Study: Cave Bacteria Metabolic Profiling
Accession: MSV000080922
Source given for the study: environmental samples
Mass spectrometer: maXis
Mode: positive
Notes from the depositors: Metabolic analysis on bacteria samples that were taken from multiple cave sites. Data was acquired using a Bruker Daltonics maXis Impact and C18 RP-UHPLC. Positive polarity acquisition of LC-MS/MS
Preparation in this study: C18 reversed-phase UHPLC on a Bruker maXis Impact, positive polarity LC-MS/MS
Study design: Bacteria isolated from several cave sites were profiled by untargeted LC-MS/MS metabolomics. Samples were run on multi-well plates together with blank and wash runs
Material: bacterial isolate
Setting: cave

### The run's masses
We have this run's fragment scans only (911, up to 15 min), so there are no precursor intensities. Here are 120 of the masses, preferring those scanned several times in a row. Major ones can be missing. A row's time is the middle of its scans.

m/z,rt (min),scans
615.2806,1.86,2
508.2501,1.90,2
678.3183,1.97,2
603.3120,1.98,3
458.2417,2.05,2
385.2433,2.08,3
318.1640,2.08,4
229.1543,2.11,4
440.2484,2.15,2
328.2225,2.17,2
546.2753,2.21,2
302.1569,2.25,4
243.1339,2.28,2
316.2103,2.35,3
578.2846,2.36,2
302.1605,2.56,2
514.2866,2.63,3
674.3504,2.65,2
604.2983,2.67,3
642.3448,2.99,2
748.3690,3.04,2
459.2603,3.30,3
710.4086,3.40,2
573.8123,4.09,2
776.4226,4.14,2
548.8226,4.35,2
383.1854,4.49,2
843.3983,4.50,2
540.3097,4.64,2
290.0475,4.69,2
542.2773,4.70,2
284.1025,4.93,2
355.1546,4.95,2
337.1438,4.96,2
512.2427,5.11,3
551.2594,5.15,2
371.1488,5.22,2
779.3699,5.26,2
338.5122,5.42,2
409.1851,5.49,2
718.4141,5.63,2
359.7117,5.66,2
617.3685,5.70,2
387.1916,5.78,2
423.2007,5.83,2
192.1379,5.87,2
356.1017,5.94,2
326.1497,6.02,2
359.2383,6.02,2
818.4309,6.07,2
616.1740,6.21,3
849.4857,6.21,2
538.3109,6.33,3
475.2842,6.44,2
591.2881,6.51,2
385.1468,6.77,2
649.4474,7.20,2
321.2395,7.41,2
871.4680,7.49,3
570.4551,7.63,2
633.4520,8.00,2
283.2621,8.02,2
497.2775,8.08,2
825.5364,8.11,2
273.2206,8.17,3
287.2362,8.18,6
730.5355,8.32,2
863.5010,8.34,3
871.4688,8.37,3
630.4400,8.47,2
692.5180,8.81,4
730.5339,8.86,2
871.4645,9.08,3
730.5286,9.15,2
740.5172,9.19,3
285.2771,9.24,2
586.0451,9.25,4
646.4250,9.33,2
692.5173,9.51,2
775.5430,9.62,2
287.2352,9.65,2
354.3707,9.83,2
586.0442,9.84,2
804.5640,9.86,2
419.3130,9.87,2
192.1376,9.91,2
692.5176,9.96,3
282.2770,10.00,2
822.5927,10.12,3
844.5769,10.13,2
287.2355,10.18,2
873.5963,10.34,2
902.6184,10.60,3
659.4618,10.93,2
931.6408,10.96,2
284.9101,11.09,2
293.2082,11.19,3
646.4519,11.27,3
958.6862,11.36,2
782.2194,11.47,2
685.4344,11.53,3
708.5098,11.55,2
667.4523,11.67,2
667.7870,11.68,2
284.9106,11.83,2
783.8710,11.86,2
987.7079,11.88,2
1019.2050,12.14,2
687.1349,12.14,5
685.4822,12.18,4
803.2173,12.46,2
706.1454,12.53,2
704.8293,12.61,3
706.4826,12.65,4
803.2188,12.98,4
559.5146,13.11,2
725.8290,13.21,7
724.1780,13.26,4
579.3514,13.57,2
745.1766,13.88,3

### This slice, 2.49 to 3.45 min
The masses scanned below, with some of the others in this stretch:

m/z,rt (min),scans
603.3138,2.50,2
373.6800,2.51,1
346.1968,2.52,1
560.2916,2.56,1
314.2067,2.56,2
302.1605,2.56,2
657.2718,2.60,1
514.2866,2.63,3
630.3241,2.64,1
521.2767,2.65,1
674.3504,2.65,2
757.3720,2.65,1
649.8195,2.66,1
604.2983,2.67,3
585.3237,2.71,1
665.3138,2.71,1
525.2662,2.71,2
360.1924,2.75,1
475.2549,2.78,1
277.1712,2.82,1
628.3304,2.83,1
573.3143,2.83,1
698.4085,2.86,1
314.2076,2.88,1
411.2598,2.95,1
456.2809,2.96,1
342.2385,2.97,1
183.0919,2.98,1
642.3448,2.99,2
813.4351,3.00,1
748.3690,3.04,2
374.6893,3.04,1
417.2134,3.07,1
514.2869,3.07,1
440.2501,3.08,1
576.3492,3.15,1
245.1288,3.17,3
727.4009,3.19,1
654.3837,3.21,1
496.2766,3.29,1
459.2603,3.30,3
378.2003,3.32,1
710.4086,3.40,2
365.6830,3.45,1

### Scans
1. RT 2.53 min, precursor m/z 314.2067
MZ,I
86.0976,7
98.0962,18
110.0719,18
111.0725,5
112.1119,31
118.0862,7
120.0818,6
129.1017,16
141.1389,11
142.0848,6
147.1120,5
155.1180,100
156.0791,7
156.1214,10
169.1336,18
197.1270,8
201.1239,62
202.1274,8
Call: The ion is C15H28N3O4+.
Peak formulas, by exact mass: 86.0976 C5H12N+; 98.0962 C6H12N+; 110.0719 C5H8N3+; 112.1119 C7H14N+; 118.0862 C5H12NO2+; 120.0818 C8H10N+; 129.1017 C6H13N2O+; 141.1389 C8H17N2+; 142.0848 C7H12NO2+; 147.1120 C6H15N2O2+; 155.1180 C8H15N2O+; 169.1336 C9H17N2O+; 197.1270 C10H17N2O2+; 201.1239 C9H17N2O3+

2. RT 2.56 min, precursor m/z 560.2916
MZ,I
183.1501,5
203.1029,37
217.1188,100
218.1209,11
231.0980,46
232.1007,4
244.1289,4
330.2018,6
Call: C24H42N5O10+; most likely C24H41N5O10 as [M+H]+. No structure assigned.
Peak formulas, by exact mass: 183.1501 C10H19N2O+; 203.1029 C8H15N2O4+; 217.1188 C9H17N2O4+; 231.0980 C9H15N2O5+; 244.1289 C10H18N3O4+
Structure candidates for C24H41N5O10 [M+H]+, most likely first: CCC(C)C(NC(=O)C(CCC(=O)O)NC(=O)C(N)C(C)O)C(=O)N1CCCC1C(=O)NC(C(=O)O)C(C)O (in silico) (12%); CC(C)CC(NC(=O)C(CCC(=O)O)NC(=O)C(N)C(C)O)C(=O)N1CCCC1C(=O)NC(C(=O)O)C(C)O (in silico) (7%); not listed (81%)

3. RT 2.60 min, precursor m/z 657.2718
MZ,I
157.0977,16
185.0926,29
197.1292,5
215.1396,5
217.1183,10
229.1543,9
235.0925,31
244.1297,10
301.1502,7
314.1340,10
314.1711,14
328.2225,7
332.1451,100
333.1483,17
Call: The ion is C27H41N6O13+.
Peak formulas, by exact mass: 157.0977 C7H13N2O2+; 185.0926 C8H13N2O3+; 197.1292 C10H17N2O2+; 215.1396 C10H19N2O3+; 229.1543 C11H21N2O3+; 244.1297 C10H18N3O4+; 314.1711 C14H24N3O5+

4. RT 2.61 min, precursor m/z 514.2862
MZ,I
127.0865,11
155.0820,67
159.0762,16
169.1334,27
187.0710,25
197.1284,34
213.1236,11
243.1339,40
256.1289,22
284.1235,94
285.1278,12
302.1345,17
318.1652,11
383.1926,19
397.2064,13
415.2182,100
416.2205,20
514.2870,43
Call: C23H40N5O8+; most likely C23H39N5O8 as [M+H]+. No structure assigned.
Peak formulas, by exact mass: 127.0865 C6H11N2O+; 155.0820 C7H11N2O2+; 159.0762 C6H11N2O3+; 169.1334 C9H17N2O+; 187.0710 C7H11N2O4+; 197.1284 C10H17N2O2+; 213.1236 C10H17N2O3+; 243.1339 C11H19N2O4+; 256.1289 C11H18N3O4+; 302.1345 C12H20N3O6+; 397.2064 C18H29N4O6+; 415.2182 C18H31N4O7+ (C5H9NO lost); 514.2870 C23H40N5O8+ precursor

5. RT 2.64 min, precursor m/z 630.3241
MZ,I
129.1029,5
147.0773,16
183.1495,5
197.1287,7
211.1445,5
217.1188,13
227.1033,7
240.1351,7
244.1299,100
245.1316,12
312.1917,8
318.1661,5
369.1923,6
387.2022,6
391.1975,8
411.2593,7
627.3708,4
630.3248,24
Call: C30H44N7O8+; most likely C30H43N7O8 as [M+H]+. No structure assigned.
Peak formulas, by exact mass: 129.1029 C6H13N2O+; 147.0773 C5H11N2O3+; 183.1495 C10H19N2O+; 197.1287 C10H17N2O2+; 211.1445 C11H19N2O2+; 240.1351 C11H18N3O3+; 630.3248 C30H44N7O8+ precursor
Structure candidates for C30H43N7O8 [M+H]+, most likely first: NCCCCC(NC(=O)C1CCC(=O)N1)C(=O)NC(Cc1ccccc1)C(=O)N1CCCC1C(=O)NC(CCC(N)=O)C(=O)O (in silico) (23%); not listed (77%)

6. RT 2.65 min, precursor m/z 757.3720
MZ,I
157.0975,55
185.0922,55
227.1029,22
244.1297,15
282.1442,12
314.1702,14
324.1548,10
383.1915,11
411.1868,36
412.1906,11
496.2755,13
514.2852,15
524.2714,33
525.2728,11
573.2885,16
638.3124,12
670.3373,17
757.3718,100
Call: C32H53N8O13+; most likely C32H52N8O13 as [M+H]+. No structure assigned.
Peak formulas, by exact mass: 157.0975 C7H13N2O2+; 185.0922 C8H13N2O3+; 638.3124 C28H44N7O10+; 757.3718 C32H53N8O13+ precursor

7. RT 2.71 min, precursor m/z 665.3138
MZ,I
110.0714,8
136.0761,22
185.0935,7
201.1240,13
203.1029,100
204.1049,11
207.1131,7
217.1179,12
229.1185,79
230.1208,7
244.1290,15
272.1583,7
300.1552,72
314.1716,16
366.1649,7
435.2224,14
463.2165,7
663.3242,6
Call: C30H45N6O11+; most likely C30H44N6O11 as [M+H]+. No structure assigned.
Peak formulas, by exact mass: 110.0714 C5H8N3+; 136.0761 C8H10NO+; 185.0935 C8H13N2O3+; 201.1240 C9H17N2O3+; 207.1131 C11H15N2O2+; 244.1290 C10H18N3O4+; 300.1552 C13H22N3O5+
Structure candidates for C30H44N6O11 [M+H]+, most likely first: CC(C)CC(N)C(=O)NC(CC(=O)O)C(=O)NC(C)C(=O)NC(Cc1ccc(O)cc1)C(=O)N1CCCC1C(=O)NC(CO)C(=O)O (in silico) (10%); not listed (90%)

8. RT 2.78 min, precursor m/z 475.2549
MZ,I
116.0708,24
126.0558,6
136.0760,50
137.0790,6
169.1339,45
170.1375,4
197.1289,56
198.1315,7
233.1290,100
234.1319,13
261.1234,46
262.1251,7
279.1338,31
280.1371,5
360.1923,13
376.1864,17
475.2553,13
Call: C24H35N4O6+; most likely C24H34N4O6 as [M+H]+. No structure assigned.
Peak formulas, by exact mass: 116.0708 C5H10NO2+; 126.0558 C6H8NO2+; 136.0760 C8H10NO+; 169.1339 C9H17N2O+; 197.1289 C10H17N2O2+; 233.1290 C13H17N2O2+; 261.1234 C14H17N2O3+; 279.1338 C14H19N2O4+; 360.1923 C19H26N3O4+; 376.1864 C19H26N3O5+ (C5H9NO lost); 475.2553 C24H35N4O6+ precursor
Structure candidates for C24H34N4O6 [M+H]+, most likely first: CC(C)C(N)C(=O)N1CCCC1C(=O)NC(Cc1ccc(O)cc1)C(=O)N1CCCC1C(=O)O (in silico) (23%); not listed (77%)

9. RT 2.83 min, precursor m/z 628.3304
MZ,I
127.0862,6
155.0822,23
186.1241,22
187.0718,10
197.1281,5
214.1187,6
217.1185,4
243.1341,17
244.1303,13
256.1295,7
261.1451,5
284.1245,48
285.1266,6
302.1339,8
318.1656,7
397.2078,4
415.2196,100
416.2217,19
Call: C27H46N7O10+; most likely C27H45N7O10 as [M+H]+. No structure assigned.
Peak formulas, by exact mass: 127.0862 C6H11N2O+; 155.0822 C7H11N2O2+; 186.1241 C8H16N3O2+; 197.1281 C10H17N2O2+; 214.1187 C9H16N3O3+
Structure candidates for C27H45N7O10 [M+H]+, most likely first: CCC(C)C(NC(=O)C(CCC(=O)O)NC(=O)CNC(=O)C1CCCN1C(=O)C(NC(=O)C(N)CC(N)=O)C(C)C)C(=O)O (in silico) (8%); CC(C)CC(NC(=O)C(CCC(=O)O)NC(=O)CNC(=O)C1CCCN1C(=O)C(NC(=O)C(N)CC(N)=O)C(C)C)C(=O)O (in silico) (3%); not listed (89%)

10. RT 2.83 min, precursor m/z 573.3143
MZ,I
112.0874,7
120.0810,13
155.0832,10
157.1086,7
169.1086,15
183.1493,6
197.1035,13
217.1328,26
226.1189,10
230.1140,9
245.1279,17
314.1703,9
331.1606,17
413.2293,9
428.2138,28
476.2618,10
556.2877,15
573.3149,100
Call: C27H41N8O6+; most likely C27H40N8O6 as [M+H]+. No structure assigned.
Peak formulas, by exact mass: 112.0874 C5H10N3+; 120.0810 C8H10N+; 155.0832 C7H11N2O2+; 157.1086 C6H13N4O+; 169.1086 C7H13N4O+; 183.1493 C10H19N2O+; 217.1328 C13H17N2O+; 226.1189 C10H16N3O3+; 476.2618 C22H34N7O5+ (C5H7NO lost); 556.2877 C27H38N7O6+ (NH3 lost); 573.3149 C27H41N8O6+ precursor

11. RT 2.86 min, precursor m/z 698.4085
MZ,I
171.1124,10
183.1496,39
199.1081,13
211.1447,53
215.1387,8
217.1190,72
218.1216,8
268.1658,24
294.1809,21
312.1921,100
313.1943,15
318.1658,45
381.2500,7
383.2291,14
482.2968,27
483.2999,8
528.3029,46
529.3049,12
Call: C32H56N7O10+; most likely C32H55N7O10 as [M+H]+. No structure assigned.
Peak formulas, by exact mass: 171.1124 C8H15N2O2+; 183.1496 C10H19N2O+; 199.1081 C9H15N2O3+; 211.1447 C11H19N2O2+; 215.1387 C10H19N2O3+; 268.1658 C13H22N3O3+

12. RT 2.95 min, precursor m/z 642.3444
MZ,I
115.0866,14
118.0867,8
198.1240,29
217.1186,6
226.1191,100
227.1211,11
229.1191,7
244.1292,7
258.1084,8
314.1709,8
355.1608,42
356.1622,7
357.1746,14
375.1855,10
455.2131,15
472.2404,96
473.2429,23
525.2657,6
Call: C28H48N7O10+; most likely C28H47N7O10 as [M+H]+. No structure assigned.
Peak formulas, by exact mass: 115.0866 C5H11N2O+; 118.0867 C5H12NO2+; 198.1240 C9H16N3O2+; 226.1191 C10H16N3O3+
Structure candidates for C28H47N7O10 [M+H]+, most likely first: CCC(C)C(NC(=O)CN)C(=O)N1CCCC1C(=O)NC(CCC(N)=O)C(=O)NC(CCC(=O)O)C(=O)NC(C(=O)O)C(C)C (in silico) (10%); not listed (90%)

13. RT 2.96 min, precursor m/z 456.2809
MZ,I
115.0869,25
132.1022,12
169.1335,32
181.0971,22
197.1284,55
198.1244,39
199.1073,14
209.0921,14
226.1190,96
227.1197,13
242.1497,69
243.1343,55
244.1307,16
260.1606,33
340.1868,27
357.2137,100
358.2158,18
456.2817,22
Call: C21H38N5O6+; most likely C21H37N5O6 as [M+H]+. No structure assigned.
Peak formulas, by exact mass: 115.0869 C5H11N2O+; 132.1022 C6H14NO2+; 169.1335 C9H17N2O+; 181.0971 C9H13N2O2+; 197.1284 C10H17N2O2+; 198.1244 C9H16N3O2+; 199.1073 C9H15N2O3+; 209.0921 C10H13N2O3+; 226.1190 C10H16N3O3+; 242.1497 C11H20N3O3+; 243.1343 C11H19N2O4+; 260.1606 C11H22N3O4+; 340.1868 C16H26N3O5+; 357.2137 C16H29N4O5+ (C5H9NO lost); 456.2817 C21H38N5O6+ precursor
Structure candidates for C21H37N5O6 [M+H]+, most likely first: CC(C)CC(NC(=O)C(CCC(N)=O)NC(=O)C1CCCN1C(=O)C(N)C(C)C)C(=O)O (in silico) (15%); CCC(C)C(NC(=O)C(CCC(N)=O)NC(=O)C1CCCN1C(=O)C(N)C(C)C)C(=O)O (in silico) (5%); not listed (80%)

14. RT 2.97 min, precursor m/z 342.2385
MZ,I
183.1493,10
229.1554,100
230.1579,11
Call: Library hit: diprotin A; C17H31N3O4; [M+H]+; CCC(C)C(N)C(=O)N1CCCC1C(=O)NC(C(=O)O)C(C)CC. No standard was run, so an isomer is possible.
Peak formulas, by exact mass: 183.1493 C10H19N2O+; 229.1554 C11H21N2O3+

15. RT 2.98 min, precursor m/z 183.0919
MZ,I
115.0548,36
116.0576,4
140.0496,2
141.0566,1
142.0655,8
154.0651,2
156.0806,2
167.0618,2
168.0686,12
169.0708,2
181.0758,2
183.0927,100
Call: Putatively Harman (C12H10N2, [M+H]+): Cc1nccc2c1[nH]c1ccccc12.
Peak formulas, by exact mass: 115.0548 C9H7+ (C3H4N2 lost); 140.0496 C10H6N+ (C2H5N lost); 142.0655 C10H8N+ (C2H3N lost); 154.0651 C11H8N+ (CH3N lost); 156.0806 C11H10N+ (HCN lost); 167.0618 C11H7N2+ (CH4 lost); 183.0927 C12H11N2+ precursor

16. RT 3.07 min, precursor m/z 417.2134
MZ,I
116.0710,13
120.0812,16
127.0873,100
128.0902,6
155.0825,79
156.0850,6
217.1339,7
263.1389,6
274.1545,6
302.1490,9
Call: C21H29N4O5+; most likely C21H28N4O5 as [M+H]+. No structure assigned.
Peak formulas, by exact mass: 116.0710 C5H10NO2+; 120.0812 C8H10N+; 127.0873 C6H11N2O+; 155.0825 C7H11N2O2+; 217.1339 C13H17N2O+; 263.1389 C14H19N2O3+; 274.1545 C15H20N3O2+; 302.1490 C16H20N3O3+
Structure candidates for C21H28N4O5 [M+H]+, most likely first: NCC(=O)N1CCCC1C(=O)NC(Cc1ccccc1)C(=O)N1CCCC1C(=O)O (in silico) (21%); not listed (79%)

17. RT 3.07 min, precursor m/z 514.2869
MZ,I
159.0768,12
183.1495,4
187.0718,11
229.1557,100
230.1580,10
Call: The ion is C23H40N5O8+.
Peak formulas, by exact mass: 159.0768 C6H11N2O3+; 183.1495 C10H19N2O+; 187.0718 C7H11N2O4+; 229.1557 C11H21N2O3+

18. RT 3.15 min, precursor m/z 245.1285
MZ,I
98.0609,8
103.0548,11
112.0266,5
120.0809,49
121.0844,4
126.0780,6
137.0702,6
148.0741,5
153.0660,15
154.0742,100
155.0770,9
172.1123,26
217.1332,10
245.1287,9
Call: The ion is C14H17N2O2+. Likely class: Carboxylic acids and derivatives.
Peak formulas, by exact mass: 98.0609 C5H8NO+; 103.0548 C8H7+; 120.0809 C8H10N+; 137.0702 C7H9N2O+; 148.0741 C9H10NO+ (C5H7NO lost); 153.0660 C7H9N2O2+ (C7H8 lost); 172.1123 C12H14N+ (C2H3NO2 lost); 217.1332 C13H17N2O+ (CO lost); 245.1287 C14H17N2O2+ precursor

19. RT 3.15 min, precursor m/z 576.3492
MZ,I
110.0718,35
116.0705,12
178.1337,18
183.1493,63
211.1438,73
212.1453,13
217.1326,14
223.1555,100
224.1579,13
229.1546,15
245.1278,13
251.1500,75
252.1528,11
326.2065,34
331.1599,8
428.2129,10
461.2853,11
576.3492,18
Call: C28H46N7O6+; most likely C28H45N7O6 as [M+H]+. No structure assigned. Likely class: Polypeptides.
Peak formulas, by exact mass: 110.0718 C5H8N3+; 116.0705 C5H10NO2+; 178.1337 C10H16N3+; 183.1493 C10H19N2O+; 211.1438 C11H19N2O2+; 217.1326 C13H17N2O+; 229.1546 C11H21N2O3+; 245.1278 C14H17N2O2+; 331.1599 C13H23N4O6+; 576.3492 C28H46N7O6+ precursor
Structure candidates for C28H45N7O6 [M+H]+, most likely first: CC(C)CC(NC(=O)C1CCCN1C(=O)C(CC(C)C)NC(=O)C(N)Cc1cnc[nH]1)C(=O)N1CCCC1C(=O)O (13%); CCC(C)C(NC(=O)C1CCCN1C(=O)C(NC(=O)C(N)Cc1cnc[nH]1)C(C)CC)C(=O)N1CCCC1C(=O)O (in silico) (4%); CCC(C)C(NC(=O)C(N)Cc1cnc[nH]1)C(=O)N1CCCC1C(=O)NC(CC(C)C)C(=O)N1CCCC1C(=O)O (in silico) (3%); not listed (80%)

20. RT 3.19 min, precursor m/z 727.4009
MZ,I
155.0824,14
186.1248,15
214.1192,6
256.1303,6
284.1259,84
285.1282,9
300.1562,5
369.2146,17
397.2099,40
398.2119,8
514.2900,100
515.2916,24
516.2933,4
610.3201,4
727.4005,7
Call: C32H55N8O11+; most likely C32H54N8O11 as [M+H]+. No structure assigned.
Peak formulas, by exact mass: 155.0824 C7H11N2O2+; 186.1248 C8H16N3O2+; 214.1192 C9H16N3O3+; 727.4005 C32H55N8O11+ precursor
Structure candidates for C32H54N8O11 [M+H]+, most likely first: CCC(C)C(NC(=O)C(CCC(=O)O)NC(=O)CNC(=O)C1CCCN1C(=O)C(NC(=O)C(N)CC(N)=O)C(C)C)C(=O)NC(C(=O)O)C(C)C (in silico) (8%); CC(C)CC(NC(=O)C(CCC(=O)O)NC(=O)CNC(=O)C1CCCN1C(=O)C(NC(=O)C(N)CC(N)=O)C(C)C)C(=O)NC(C(=O)O)C(C)C (in silico) (3%); not listed (89%)

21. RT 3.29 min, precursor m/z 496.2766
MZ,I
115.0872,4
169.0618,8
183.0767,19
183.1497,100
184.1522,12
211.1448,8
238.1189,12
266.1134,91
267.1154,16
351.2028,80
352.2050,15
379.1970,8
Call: C23H38N5O7+; most likely C23H37N5O7 as [M+H]+. No structure assigned.
Peak formulas, by exact mass: 115.0872 C5H11N2O+; 169.0618 C7H9N2O3+; 183.0767 C8H11N2O3+; 183.1497 C10H19N2O+; 211.1448 C11H19N2O2+; 238.1189 C11H16N3O3+; 266.1134 C12H16N3O4+; 379.1970 C18H27N4O5+
Structure candidates for C23H37N5O7 [M+H]+, most likely first: CCC(C)C(NC(=O)C1CCCN1C(=O)CNC(=O)C1CCC(=O)N1)C(=O)NC(C(=O)O)C(C)C (in silico) (15%); CC(C)CC(NC(=O)C1CCCN1C(=O)CNC(=O)C1CCC(=O)N1)C(=O)NC(C(=O)O)C(C)C (in silico) (4%); not listed (81%)

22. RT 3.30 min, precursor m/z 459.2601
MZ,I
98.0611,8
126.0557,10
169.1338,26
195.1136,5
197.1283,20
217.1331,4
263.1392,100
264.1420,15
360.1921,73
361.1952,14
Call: C24H35N4O5+; most likely C24H34N4O5 as [M+H]+. No structure assigned. Likely class: Polypeptides.
Peak formulas, by exact mass: 98.0611 C5H8NO+; 126.0557 C6H8NO2+; 169.1338 C9H17N2O+; 195.1136 C10H15N2O2+; 197.1283 C10H17N2O2+; 217.1331 C13H17N2O+; 263.1392 C14H19N2O3+; 360.1921 C19H26N3O4+ (C5H9NO lost)
Structure candidates for C24H34N4O5 [M+H]+, most likely first: CC(C)C(N)C(=O)N1CCCC1C(=O)N1CCCC1C(=O)NC(Cc1ccccc1)C(=O)O (in silico) (23%); not listed (77%)

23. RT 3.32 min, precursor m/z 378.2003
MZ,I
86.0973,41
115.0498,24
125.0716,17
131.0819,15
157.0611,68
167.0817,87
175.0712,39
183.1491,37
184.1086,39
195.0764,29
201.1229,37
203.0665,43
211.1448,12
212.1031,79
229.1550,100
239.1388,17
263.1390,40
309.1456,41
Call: Probably not a sample metabolite as such: magnesium adduct ion, MgC18H30N2O5+.

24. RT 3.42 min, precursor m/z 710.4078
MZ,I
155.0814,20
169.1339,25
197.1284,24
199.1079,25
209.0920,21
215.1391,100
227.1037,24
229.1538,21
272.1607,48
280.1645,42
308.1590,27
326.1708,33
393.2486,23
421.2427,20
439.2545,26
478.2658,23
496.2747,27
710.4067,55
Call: [M+H]+ of C33H55N7O10; a weak lead is CC(C)CC(NC(=O)C(NC(=O)C1CCCN1C(=O)C(N)CCC(=O)O)C(C)C)C(=O)NCC(=O)N1CCCC1C(=O)NC(C(=O)O)C(C)C or something close to it.
Peak formulas, by exact mass: 155.0814 C7H11N2O2+; 169.1339 C9H17N2O+; 197.1284 C10H17N2O2+; 199.1079 C9H15N2O3+; 209.0920 C10H13N2O3+; 215.1391 C10H19N2O3+; 229.1538 C11H21N2O3+; 710.4067 C33H56N7O10+ precursor

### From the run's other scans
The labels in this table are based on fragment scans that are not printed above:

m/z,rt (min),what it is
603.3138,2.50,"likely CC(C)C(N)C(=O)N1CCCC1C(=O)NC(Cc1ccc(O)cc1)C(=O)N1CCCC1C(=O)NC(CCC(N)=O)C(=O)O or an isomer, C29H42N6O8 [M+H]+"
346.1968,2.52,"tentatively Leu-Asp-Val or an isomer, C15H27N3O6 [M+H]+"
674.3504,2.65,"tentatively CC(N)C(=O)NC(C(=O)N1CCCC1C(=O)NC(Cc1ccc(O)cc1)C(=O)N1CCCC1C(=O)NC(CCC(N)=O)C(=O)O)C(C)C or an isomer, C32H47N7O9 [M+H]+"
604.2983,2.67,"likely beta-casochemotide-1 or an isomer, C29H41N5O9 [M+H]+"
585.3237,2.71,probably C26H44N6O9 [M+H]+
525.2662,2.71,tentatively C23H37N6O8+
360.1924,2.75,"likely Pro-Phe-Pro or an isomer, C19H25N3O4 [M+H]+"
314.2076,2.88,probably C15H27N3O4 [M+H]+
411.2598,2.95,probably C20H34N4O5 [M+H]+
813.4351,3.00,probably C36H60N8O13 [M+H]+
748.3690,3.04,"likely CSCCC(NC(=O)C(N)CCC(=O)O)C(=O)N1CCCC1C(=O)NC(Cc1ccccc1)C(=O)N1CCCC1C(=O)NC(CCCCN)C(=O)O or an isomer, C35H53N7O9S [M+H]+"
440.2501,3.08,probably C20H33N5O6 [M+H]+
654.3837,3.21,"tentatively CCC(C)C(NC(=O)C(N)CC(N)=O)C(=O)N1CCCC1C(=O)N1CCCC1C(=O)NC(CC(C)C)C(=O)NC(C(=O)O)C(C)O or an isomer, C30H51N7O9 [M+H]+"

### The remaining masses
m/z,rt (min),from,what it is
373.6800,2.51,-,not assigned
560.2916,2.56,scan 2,probably C24H41N5O10 [M+H]+
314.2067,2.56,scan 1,C15H28N3O4+
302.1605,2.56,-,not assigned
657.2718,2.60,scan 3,C27H41N6O13+
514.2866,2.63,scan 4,probably C23H39N5O8 [M+H]+
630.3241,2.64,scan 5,probably C30H43N7O8 [M+H]+
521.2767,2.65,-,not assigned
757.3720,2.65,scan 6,probably C32H52N8O13 [M+H]+
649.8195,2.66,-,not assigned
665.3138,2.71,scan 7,probably C30H44N6O11 [M+H]+
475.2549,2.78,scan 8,probably C24H34N4O6 [M+H]+
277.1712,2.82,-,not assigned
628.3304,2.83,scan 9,probably C27H45N7O10 [M+H]+
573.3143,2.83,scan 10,probably C27H40N8O6 [M+H]+
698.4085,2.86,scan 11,probably C32H55N7O10 [M+H]+
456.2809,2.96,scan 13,probably C21H37N5O6 [M+H]+
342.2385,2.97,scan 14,"putatively diprotin A or an isomer, C17H31N3O4 [M+H]+"
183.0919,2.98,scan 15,"putatively Harman, C12H10N2 [M+H]+"
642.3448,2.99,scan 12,probably C28H47N7O10 [M+H]+
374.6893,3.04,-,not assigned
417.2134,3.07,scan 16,probably C21H28N4O5 [M+H]+
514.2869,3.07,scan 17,C23H40N5O8+
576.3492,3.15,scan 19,probably C28H45N7O6 [M+H]+
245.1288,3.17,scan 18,C14H17N2O2+
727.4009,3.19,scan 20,probably C32H54N8O11 [M+H]+
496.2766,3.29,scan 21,probably C23H37N5O7 [M+H]+
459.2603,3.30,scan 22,probably C24H34N4O5 [M+H]+
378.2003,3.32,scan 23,probably a magnesium adduct ion
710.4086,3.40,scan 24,"tentatively CC(C)CC(NC(=O)C(NC(=O)C1CCCN1C(=O)C(N)CCC(=O)O)C(C)C)C(=O)NCC(=O)N1CCCC1C(=O)NC(C(=O)O)C(C)C or an isomer, C33H55N7O10 [M+H]+"
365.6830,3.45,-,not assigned